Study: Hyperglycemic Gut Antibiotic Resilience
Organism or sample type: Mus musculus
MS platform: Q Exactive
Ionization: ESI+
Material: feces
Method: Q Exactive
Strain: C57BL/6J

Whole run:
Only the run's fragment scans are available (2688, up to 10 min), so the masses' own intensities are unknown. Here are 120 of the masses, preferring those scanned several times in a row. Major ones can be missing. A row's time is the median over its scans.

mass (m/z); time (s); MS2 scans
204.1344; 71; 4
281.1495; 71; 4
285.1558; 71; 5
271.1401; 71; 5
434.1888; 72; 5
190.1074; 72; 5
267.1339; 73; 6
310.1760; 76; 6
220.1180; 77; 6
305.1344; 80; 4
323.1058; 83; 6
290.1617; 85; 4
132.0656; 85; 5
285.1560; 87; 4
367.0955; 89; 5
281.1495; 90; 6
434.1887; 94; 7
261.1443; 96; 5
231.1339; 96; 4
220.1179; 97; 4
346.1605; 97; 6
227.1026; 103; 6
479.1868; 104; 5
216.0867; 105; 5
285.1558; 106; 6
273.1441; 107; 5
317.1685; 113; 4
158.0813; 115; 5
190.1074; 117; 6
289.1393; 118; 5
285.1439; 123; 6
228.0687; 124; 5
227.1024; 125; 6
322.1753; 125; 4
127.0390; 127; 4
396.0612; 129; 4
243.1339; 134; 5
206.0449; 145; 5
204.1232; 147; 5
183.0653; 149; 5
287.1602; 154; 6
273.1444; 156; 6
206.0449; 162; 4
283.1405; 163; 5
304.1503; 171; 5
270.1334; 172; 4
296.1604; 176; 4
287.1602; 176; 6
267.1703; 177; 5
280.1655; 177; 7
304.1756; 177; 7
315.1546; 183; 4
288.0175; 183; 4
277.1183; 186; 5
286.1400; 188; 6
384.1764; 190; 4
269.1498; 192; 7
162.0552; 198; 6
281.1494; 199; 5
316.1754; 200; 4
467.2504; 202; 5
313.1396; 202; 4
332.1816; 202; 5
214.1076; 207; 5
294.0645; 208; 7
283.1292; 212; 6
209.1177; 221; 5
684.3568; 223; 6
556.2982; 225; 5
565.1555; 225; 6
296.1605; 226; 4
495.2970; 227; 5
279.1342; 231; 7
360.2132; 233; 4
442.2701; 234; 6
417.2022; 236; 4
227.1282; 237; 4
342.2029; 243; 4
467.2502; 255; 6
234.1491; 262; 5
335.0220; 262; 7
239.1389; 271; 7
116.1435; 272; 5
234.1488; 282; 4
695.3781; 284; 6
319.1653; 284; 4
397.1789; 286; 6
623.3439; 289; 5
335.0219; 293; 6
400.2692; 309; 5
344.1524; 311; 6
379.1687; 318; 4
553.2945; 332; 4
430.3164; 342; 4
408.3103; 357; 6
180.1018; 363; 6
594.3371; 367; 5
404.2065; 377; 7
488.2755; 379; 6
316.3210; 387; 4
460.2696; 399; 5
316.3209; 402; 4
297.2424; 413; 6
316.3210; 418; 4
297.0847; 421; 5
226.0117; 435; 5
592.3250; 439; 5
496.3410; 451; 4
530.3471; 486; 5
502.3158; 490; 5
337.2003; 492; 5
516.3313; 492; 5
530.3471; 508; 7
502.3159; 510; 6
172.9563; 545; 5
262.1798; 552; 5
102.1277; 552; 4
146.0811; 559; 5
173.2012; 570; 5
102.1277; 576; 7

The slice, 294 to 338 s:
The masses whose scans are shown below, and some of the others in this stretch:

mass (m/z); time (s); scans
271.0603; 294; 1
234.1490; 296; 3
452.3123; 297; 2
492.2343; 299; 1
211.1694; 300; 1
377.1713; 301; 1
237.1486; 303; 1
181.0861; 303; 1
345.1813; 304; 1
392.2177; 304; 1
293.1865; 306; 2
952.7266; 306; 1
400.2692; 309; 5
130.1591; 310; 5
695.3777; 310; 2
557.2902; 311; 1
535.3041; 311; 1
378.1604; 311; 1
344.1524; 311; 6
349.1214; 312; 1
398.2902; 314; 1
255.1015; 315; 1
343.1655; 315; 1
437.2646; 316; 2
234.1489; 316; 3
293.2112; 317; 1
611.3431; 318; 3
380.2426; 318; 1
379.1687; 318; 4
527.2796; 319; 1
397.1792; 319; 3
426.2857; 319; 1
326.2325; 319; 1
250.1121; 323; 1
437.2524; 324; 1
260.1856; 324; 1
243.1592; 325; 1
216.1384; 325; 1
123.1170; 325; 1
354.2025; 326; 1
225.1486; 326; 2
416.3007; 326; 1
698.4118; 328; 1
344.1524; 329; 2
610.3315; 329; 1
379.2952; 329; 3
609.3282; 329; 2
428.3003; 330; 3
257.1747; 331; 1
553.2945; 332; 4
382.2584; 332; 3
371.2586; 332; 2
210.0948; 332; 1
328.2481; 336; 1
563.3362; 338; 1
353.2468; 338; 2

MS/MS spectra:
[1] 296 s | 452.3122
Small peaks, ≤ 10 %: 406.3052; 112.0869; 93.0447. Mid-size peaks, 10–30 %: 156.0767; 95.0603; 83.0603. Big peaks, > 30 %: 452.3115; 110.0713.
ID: Ion C24H42N3O5+, likely [M+H]+ of C24H41N3O5; structure open. Confidence 0.93. Class: Carboxylic acids and derivatives.
Peak formulas, by exact mass: 83.0603 C4H7N2+; 93.0447 C5H5N2+; 95.0603 C5H7N2+; 110.0713 C5H8N3+; 112.0869 C5H10N3+; 156.0767 C6H10N3O2+; 406.3052 C23H40N3O3+ (CH2O2 lost); 452.3115 precursor
Ranked candidates for C24H41N3O5 [M+H]+: O=C(O)CCCCCCCCCCCCCCCCC(=O)NC(Cc1cnc[nH]1)C(=O)O (in silico) 9%; O=C(CCCCCCCC1OC1CCCCCCCCO)NC(Cc1cnc[nH]1)C(=O)O (in silico) 5%; other 86%

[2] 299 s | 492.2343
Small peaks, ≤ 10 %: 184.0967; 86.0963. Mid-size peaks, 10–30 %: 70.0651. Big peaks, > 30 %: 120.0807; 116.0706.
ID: Composition C24H34N3O8+; not identified further. Confidence 0.99. Class: Carboxylic acids and derivatives.
Peak formulas, by exact mass: 70.0651 C4H8N+; 86.0963 C5H12N+; 116.0706 C5H10NO2+; 120.0807 C8H10N+

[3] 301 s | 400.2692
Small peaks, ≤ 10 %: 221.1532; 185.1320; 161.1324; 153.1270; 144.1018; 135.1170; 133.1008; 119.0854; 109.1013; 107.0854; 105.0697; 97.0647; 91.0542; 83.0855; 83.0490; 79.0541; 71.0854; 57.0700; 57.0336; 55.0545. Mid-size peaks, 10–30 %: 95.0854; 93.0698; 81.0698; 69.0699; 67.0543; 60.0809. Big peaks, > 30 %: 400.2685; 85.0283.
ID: CAR 14:2;O2, C21H37NO6, [M+H]+; acylcarnitine by its class-specific fragments.
Peak formulas, by exact mass: 55.0545 C4H7+; 57.0336 C3H5O+; 57.0700 C4H9+; 60.0809 C3H10N+; 67.0543 C5H7+; 69.0699 C5H9+; 71.0854 C5H11+; 79.0541 C6H7+; 81.0698 C6H9+; 83.0490 C5H7O+; 83.0855 C6H11+; 85.0283 C4H5O2+; 91.0542 C7H7+; 93.0698 C7H9+; 95.0854 C7H11+; 97.0647 C6H9O+; 105.0697 C8H9+; 107.0854 C8H11+; 109.1013 C8H13+; 119.0854 C9H11+; 133.1008 C10H13+; 135.1170 C10H15+; 144.1018 C7H14NO2+; 153.1270 C10H17O+; 161.1324 C12H17+; 185.1320 C14H17+; 221.1532 C14H21O2+; 400.2685 precursor

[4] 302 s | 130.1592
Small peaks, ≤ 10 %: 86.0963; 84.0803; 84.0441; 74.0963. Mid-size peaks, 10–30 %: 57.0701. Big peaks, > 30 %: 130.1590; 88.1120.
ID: Composition C8H20N+; not identified further. Confidence 1.00. Class: Organonitrogen compounds.
Peak formulas, by exact mass: 57.0701 C4H9+ (C4H11N lost); 74.0963 C4H12N+ (C4H8 lost); 86.0963 C5H12N+ (C3H8 lost); 88.1120 C5H14N+ (C3H6 lost); 130.1590 precursor

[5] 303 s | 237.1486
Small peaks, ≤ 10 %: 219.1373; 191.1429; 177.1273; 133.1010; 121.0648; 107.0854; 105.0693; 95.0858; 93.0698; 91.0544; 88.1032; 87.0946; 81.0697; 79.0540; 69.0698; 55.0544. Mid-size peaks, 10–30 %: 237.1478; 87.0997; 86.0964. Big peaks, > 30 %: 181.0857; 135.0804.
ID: The ion is best explained as C14H21O3+.
Peak formulas, by exact mass: 79.0540 C6H7+; 81.0697 C6H9+; 93.0698 C7H9+; 107.0854 C8H11+; 135.0804 C9H11O+; 177.1273 C12H17O+ (C2H4O2 lost); 181.0857 C10H13O3+ (C4H8 lost); 191.1429 C13H19O+ (CH2O2 lost); 219.1373 C14H19O2+ (H2O lost); 237.1478 precursor

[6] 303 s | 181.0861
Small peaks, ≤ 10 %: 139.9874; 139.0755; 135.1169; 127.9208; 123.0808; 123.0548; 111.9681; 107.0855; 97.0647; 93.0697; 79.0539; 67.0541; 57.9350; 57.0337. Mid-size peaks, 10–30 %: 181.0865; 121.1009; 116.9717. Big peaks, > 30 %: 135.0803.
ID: Ion C10H13O3+, likely [M+H]+ of C10H12O3; structure open. Confidence 0.83.
Peak formulas, by exact mass: 57.0337 C3H5O+; 79.0539 C6H7+; 93.0697 C7H9+ (C3H4O3 lost); 107.0855 C8H11+ (C2H2O3 lost); 123.0808 C8H11O+ (C2H2O2 lost); 135.0803 C9H11O+ (CH2O2 lost); 139.0755 C8H11O2+ (C2H2O lost); 181.0865 precursor

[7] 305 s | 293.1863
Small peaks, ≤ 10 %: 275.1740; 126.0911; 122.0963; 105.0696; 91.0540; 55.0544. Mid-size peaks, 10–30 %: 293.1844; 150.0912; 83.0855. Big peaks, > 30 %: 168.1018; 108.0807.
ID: Composition C16H25N2O3+; not identified further. Confidence 0.98.
Peak formulas, by exact mass: 55.0544 C4H7+; 83.0855 C6H11+; 108.0807 C7H10N+; 122.0963 C8H12N+; 126.0911 C7H12NO+; 150.0912 C9H12NO+; 168.1018 C9H14NO2+; 293.1844 precursor

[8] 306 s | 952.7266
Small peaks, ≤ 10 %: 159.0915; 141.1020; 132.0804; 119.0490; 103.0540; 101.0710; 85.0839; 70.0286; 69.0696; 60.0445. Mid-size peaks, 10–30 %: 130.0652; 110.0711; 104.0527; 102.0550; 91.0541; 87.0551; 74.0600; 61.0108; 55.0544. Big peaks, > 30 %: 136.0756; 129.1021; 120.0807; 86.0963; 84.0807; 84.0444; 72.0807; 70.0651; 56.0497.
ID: Small ions: 159.0915 C10H11N2+, 141.1020 C7H13N2O+, 136.0756 C8H10NO+, 132.0804 C9H10N+, 130.0652 C9H8N+, 129.1021 C6H13N2O+, 120.0807 C8H10N+, 110.0711 C5H8N3+, 102.0550 C4H8NO2+, 101.0710 C4H9N2O+, 91.0541 C7H7+, 87.0551 C3H7N2O+, 86.0963 C5H12N+, 84.0807 C5H10N+, 84.0444 C4H6NO+, 74.0600 C3H8NO+, 72.0807 C4H10N+, 70.0651 C4H8N+, 69.0696 C5H9+, 60.0445 C2H6NO+, 56.0497 C3H6N+, 55.0544 C4H7+. Possible markers: 136.0756 (tyrosine immonium), 120.0807 (phenylalanine immonium), 110.0711 (histidine immonium). No formula scored well. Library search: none.

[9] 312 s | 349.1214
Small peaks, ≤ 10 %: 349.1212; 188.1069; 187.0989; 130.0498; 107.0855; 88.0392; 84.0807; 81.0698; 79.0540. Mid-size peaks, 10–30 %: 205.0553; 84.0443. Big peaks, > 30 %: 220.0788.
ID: Ion C17H21N2O4S+, likely [M+H]+ of C17H20N2O4S; structure open. Confidence 0.81.
Peak formulas, by exact mass: 79.0540 C6H7+; 84.0443 C4H6NO+; 88.0392 C3H6NO2+; 130.0498 C5H8NO3+; 205.0553 C11H11NOS+•; 220.0788 C12H14NOS+; 349.1212 precursor

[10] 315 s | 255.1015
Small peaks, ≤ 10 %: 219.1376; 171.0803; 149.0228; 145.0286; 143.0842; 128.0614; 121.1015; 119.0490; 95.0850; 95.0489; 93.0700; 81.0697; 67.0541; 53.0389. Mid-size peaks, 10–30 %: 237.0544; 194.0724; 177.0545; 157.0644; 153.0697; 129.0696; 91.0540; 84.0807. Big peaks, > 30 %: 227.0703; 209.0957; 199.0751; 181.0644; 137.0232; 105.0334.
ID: Level 4: C16H14O3 | [M+H]+.
Peak formulas, by exact mass: 53.0389 C4H5+; 67.0541 C5H7+; 81.0697 C6H9+; 91.0540 C7H7+; 93.0700 C7H9+; 95.0489 C6H7O+; 105.0334 C7H5O+; 119.0490 C8H7O+; 129.0696 C10H9+; 137.0232 C7H5O3+; 145.0286 C9H5O2+; 149.0228 C8H5O3+; 153.0697 C12H9+; 157.0644 C11H9O+ (C5H6O2 lost); 171.0803 C12H11O+ (C4H4O2 lost); 177.0545 C10H9O3+ (C6H6 lost); 181.0644 C13H9O+ (C3H6O2 lost); 194.0724 C14H10O+•; 199.0751 C13H11O2+ (C3H4O lost); 209.0957 C15H13O+ (CH2O2 lost); 227.0703 C14H11O3+ (C2H4 lost)

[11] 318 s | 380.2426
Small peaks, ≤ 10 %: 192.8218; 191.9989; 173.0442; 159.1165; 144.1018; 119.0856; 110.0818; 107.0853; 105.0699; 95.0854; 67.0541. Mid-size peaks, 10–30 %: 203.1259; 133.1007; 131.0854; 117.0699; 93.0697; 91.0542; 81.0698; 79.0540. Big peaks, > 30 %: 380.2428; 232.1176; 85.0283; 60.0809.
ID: acylcarnitine; CAR 14:4;O; C21H33NO5; [M+H]+. Only the carbons, unsaturation and extra oxygens of the chain are known.
Peak formulas, by exact mass: 60.0809 C3H10N+; 67.0541 C5H7+; 79.0540 C6H7+; 81.0698 C6H9+; 85.0283 C4H5O2+; 91.0542 C7H7+; 93.0697 C7H9+; 95.0854 C7H11+; 105.0699 C8H9+; 107.0853 C8H11+; 117.0699 C9H9+; 119.0856 C9H11+; 131.0854 C10H11+; 133.1007 C10H13+; 144.1018 C7H14NO2+; 159.1165 C12H15+; 173.0442 C7H9O5+; 232.1176 C10H18NO5+; 380.2428 precursor

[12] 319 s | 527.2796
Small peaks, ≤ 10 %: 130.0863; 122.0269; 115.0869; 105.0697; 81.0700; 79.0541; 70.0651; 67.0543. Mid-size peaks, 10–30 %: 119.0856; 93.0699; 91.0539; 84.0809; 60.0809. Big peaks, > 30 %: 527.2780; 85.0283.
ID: Small ions: 130.0863 C6H12NO2+, 119.0856 C9H11+, 115.0869 C5H11N2O+, 105.0697 C8H9+, 93.0699 C7H9+, 91.0539 C7H7+, 85.0283 C4H5O2+, 84.0809 C5H10N+, 81.0700 C6H9+, 79.0541 C6H7+, 70.0651 C4H8N+, 67.0543 C5H7+, 60.0809 C3H10N+. Possible markers: 91.0539 (benzyl or tropylium), 85.0283 (the acylcarnitine marker), 84.0809 (lysine or pipecolate immonium). Ranked ion formulas (unconfirmed): C26H43N2O7S+ 0.18. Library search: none.

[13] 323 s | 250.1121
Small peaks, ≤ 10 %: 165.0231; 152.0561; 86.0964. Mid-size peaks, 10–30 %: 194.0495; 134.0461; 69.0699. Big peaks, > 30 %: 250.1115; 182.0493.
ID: Composition C11H16N5S+; not identified further. Confidence 0.99. Class: Imidazopyrimidines.
Peak formulas, by exact mass: 69.0699 C5H9+; 86.0964 C5H12N+; 134.0461 C5H4N5+; 165.0231 C6H5N4S+ (C5H11N lost); 182.0493 C6H8N5S+ (C5H8 lost); 194.0495 C7H8N5S+ (C4H8 lost); 250.1115 precursor

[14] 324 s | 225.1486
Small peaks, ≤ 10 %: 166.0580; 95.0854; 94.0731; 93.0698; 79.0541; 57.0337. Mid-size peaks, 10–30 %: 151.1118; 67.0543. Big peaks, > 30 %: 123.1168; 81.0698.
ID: Composition C13H21O3+; not identified further. Confidence 0.99.
Peak formulas, by exact mass: 57.0337 C3H5O+; 67.0543 C5H7+; 79.0541 C6H7+; 81.0698 C6H9+; 93.0698 C7H9+; 95.0854 C7H11+; 123.1168 C9H15+; 151.1118 C10H15O+ (C3H6O2 lost)

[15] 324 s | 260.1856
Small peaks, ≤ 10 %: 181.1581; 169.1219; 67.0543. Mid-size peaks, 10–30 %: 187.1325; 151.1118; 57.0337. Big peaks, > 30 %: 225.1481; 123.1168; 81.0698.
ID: Composition C13H26NO4+; not identified further. Confidence 1.00.
Peak formulas, by exact mass: 57.0337 C3H5O+; 67.0543 C5H7+; 81.0698 C6H9+; 123.1168 C9H15+; 151.1118 C10H15O+; 169.1219 C10H17O2+ (C3H9NO2 lost); 181.1581 C12H21O+ (CH5NO3 lost); 187.1325 C10H19O3+ (C3H7NO lost); 225.1481 C13H21O3+ (H2O + NH3 lost)

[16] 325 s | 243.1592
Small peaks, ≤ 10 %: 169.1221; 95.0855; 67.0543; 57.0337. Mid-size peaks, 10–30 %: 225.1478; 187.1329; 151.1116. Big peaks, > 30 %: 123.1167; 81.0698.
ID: Ion C13H23O4+, likely [M+H]+ of C13H22O4; structure open. Confidence 0.88.
Peak formulas, by exact mass: 57.0337 C3H5O+; 67.0543 C5H7+; 81.0698 C6H9+; 95.0855 C7H11+; 123.1167 C9H15+; 151.1116 C10H15O+ (C3H8O3 lost); 169.1221 C10H17O2+ (C3H6O2 lost); 187.1329 C10H19O3+ (C3H4O lost); 225.1478 C13H21O3+ (H2O lost)

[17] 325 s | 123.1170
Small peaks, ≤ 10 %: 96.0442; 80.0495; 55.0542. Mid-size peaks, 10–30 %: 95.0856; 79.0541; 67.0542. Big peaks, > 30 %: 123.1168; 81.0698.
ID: Composition C9H15+; not identified further. Confidence 1.00.
Peak formulas, by exact mass: 55.0542 C4H7+ (C5H8 lost); 67.0542 C5H7+ (C4H8 lost); 79.0541 C6H7+ (C3H8 lost); 81.0698 C6H9+ (C3H6 lost); 95.0856 C7H11+ (C2H4 lost); 123.1168 precursor

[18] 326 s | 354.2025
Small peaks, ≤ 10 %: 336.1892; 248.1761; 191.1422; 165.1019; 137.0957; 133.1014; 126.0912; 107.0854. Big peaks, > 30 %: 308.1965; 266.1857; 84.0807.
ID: Ion C17H28N3O5+, likely [M+H]+ of C17H27N3O5; structure open. Confidence 0.89.
Peak formulas, by exact mass: 84.0807 C5H10N+; 126.0912 C7H12NO+; 133.1014 C10H13+; 137.0957 C9H13O+; 165.1019 C9H13N2O+; 266.1857 C14H24N3O2+ (C3H4O3 lost); 308.1965 C16H26N3O3+ (CH2O2 lost)

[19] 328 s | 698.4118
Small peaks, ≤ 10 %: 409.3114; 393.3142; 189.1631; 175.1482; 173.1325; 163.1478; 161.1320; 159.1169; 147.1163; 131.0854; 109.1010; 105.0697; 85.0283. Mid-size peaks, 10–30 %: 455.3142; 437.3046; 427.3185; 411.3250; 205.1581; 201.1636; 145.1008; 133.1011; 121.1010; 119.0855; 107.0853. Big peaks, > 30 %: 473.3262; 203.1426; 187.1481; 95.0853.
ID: Ion C36H60NO12+, likely [M+NH4]+ of C36H56O12; structure open. Confidence 0.99. Class: Prenol lipids.
Peak formulas, by exact mass: 85.0283 C4H5O2+; 95.0853 C7H11+; 105.0697 C8H9+; 107.0853 C8H11+; 109.1010 C8H13+; 119.0855 C9H11+; 121.1010 C9H13+; 131.0854 C10H11+; 133.1011 C10H13+; 145.1008 C11H13+; 147.1163 C11H15+; 159.1169 C12H15+; 161.1320 C12H17+; 163.1478 C12H19+; 173.1325 C13H17+; 175.1482 C13H19+; 187.1481 C14H19+; 189.1631 C14H21+; 201.1636 C15H21+; 203.1426 C14H19O+; 205.1581 C14H21O+; 393.3142 C28H41O+; 409.3114 C28H41O2+; 411.3250 C28H43O2+; 427.3185 C28H43O3+; 455.3142 C29H43O4+; 473.3262 C29H45O5+
Ranked candidates for C36H56O12 [M+NH4]+: CC1(C)CCC2(C(=O)OC3OC(CO)C(O)C(O)C3O)CCC3(C)C(=CCC4C5(C)CC(O)C(O)C(C)(OC=O)C5CCC43C)C2C1O 8%; Suavissimoside R1, CC1CCC2(C(=O)OC3OC(CO)C(O)C(O)C3O)CCC3(C)C(=CCC4C5(C)CC(O)C(O)C(C)(C(=O)O)C5CCC43C)C2C1(C)O 3%; CC1CCC2(C(=O)OC3OC(CO)C(O)C(O)C3O)CCC3(C)C(=CCC4C5(C)CC(O)C(O)C(C)(OC=O)C5CCC43C)C2C1(C)O 3%; other 86%

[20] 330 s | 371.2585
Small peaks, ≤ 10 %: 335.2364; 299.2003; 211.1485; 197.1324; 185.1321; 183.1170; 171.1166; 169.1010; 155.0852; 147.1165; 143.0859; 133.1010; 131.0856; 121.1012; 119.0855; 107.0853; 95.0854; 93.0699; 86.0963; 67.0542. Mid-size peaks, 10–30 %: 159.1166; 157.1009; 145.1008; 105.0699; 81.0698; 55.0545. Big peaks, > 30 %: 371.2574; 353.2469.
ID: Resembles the [M+H-2H2O]+ spectrum of Muricholic acid (CC(CCC(=O)O)C1CCC2C3C(O)C(O)C4CC(O)CCC4(C)C3CCC12C, m/z 373.2737); the precursor differs by -H2. Ion formula C24H35O3+. The link is tentative.
Peak formulas, by exact mass: 55.0545 C4H7+; 67.0542 C5H7+; 81.0698 C6H9+; 93.0699 C7H9+; 95.0854 C7H11+; 105.0699 C8H9+; 107.0853 C8H11+; 119.0855 C9H11+; 121.1012 C9H13+; 131.0856 C10H11+; 133.1010 C10H13+; 143.0859 C11H11+; 145.1008 C11H13+; 147.1165 C11H15+; 155.0852 C12H11+; 157.1009 C12H13+; 159.1166 C12H15+; 171.1166 C13H15+; 183.1170 C14H15+; 185.1321 C14H17+; 197.1324 C15H17+; 211.1485 C16H19+; 335.2364 C24H31O+ (2 H2O lost); 353.2469 C24H33O2+ (H2O lost); 371.2574 precursor

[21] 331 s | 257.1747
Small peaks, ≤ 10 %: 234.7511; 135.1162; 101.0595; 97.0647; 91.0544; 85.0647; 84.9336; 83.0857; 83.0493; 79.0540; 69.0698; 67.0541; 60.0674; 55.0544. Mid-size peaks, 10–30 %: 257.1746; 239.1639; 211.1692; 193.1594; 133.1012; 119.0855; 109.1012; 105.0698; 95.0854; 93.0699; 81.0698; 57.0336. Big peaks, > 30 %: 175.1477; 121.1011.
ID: Ion C14H25O4+, likely [M+H]+ of C14H24O4; structure open. Confidence 0.91.
Peak formulas, by exact mass: 55.0544 C4H7+; 57.0336 C3H5O+; 67.0541 C5H7+; 69.0698 C5H9+; 79.0540 C6H7+; 81.0698 C6H9+; 83.0493 C5H7O+; 83.0857 C6H11+; 85.0647 C5H9O+; 91.0544 C7H7+; 93.0699 C7H9+; 95.0854 C7H11+; 97.0647 C6H9O+; 101.0595 C5H9O2+; 105.0698 C8H9+; 109.1012 C8H13+; 119.0855 C9H11+; 121.1011 C9H13+; 133.1012 C10H13+; 135.1162 C10H15+; 175.1477 C13H19+; 193.1594 C13H21O+ (CH2O2 + H2O lost); 211.1692 C13H23O2+ (CH2O2 lost); 239.1639 C14H23O3+ (H2O lost); 257.1746 precursor

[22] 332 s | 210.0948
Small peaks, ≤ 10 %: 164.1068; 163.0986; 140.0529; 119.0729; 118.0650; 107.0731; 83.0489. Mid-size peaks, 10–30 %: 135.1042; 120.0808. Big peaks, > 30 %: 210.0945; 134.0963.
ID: Composition C11H16NOS+; not identified further. Confidence 0.98.
Peak formulas, by exact mass: 83.0489 C5H7O+; 118.0650 C8H8N+ (C3H8OS lost); 120.0808 C8H10N+ (C3H6OS lost); 134.0963 C9H12N+ (C2H4OS lost); 135.1042 C9H13N+•; 164.1068 C10H14NO+ (CH2S lost); 210.0945 precursor

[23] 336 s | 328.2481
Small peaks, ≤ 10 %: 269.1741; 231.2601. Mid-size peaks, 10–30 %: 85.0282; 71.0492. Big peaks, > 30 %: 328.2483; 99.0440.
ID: Composition C18H34NO4+; not identified further. Confidence 0.99.
Peak formulas, by exact mass: 71.0492 C4H7O+; 85.0282 C4H5O2+; 99.0440 C5H7O2+; 269.1741 C15H25O4+ (C3H9N lost); 328.2483 precursor

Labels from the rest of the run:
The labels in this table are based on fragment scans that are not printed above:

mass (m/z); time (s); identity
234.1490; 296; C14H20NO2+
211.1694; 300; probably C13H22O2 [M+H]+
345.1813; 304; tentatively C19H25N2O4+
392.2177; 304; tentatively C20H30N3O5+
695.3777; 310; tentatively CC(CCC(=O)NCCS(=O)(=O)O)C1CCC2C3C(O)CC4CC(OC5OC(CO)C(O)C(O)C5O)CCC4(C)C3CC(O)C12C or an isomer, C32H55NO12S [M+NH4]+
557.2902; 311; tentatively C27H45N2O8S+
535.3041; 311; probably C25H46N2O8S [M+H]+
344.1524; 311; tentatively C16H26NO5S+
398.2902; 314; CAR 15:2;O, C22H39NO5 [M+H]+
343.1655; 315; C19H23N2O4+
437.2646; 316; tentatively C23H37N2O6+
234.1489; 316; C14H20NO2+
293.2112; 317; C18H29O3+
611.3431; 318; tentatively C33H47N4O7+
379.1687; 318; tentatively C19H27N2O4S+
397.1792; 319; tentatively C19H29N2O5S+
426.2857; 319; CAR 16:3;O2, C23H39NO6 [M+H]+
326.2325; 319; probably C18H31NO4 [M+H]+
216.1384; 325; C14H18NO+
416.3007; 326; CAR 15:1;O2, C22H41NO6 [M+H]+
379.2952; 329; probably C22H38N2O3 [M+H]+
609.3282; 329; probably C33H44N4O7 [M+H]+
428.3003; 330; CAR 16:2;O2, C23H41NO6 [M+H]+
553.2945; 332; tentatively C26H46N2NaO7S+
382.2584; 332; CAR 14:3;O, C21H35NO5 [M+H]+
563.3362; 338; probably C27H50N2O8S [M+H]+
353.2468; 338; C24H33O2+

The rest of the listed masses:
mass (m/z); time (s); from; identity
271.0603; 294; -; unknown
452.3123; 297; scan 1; probably C24H41N3O5 [M+H]+
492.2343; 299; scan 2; C24H34N3O8+
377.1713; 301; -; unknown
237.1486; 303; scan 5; C14H21O3+
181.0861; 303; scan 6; probably C10H12O3 [M+H]+
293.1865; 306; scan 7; C16H25N2O3+
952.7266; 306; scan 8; unknown
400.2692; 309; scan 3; CAR 14:2;O2, C21H37NO6 [M+H]+
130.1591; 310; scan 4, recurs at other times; C8H20N+ (perhaps background, or a peak's tail)
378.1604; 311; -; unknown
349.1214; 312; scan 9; probably C17H20N2O4S [M+H]+
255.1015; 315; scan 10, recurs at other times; probably C16H14O3 [M+H]+ (perhaps background, or a peak's tail)
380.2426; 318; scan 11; CAR 14:4;O, C21H33NO5 [M+H]+
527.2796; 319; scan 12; unknown
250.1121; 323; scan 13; C11H16N5S+
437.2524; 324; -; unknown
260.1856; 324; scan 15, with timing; probably [M+NH4]+ of the molecule that gives 243.1592 (C13H22O4)
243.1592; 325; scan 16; probably C13H22O4 [M+H]+
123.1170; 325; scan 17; C9H15+
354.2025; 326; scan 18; probably C17H27N3O5 [M+H]+
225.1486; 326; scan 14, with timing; probably [M+H-H2O]+ of the molecule that gives 243.1592 (C13H22O4)
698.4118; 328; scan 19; probably C36H56O12 [M+NH4]+
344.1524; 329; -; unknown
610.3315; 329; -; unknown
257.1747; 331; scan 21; probably C14H24O4 [M+H]+
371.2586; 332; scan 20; C24H35O3+
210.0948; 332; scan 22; C11H16NOS+
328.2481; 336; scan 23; C18H34NO4+

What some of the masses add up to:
- At 325 s, 3 masses probably come from one molecule, C13H22O4: 243.1592 [M+H]+, 260.1856 [M+NH4]+ and 225.1486 [M+H-H2O]+.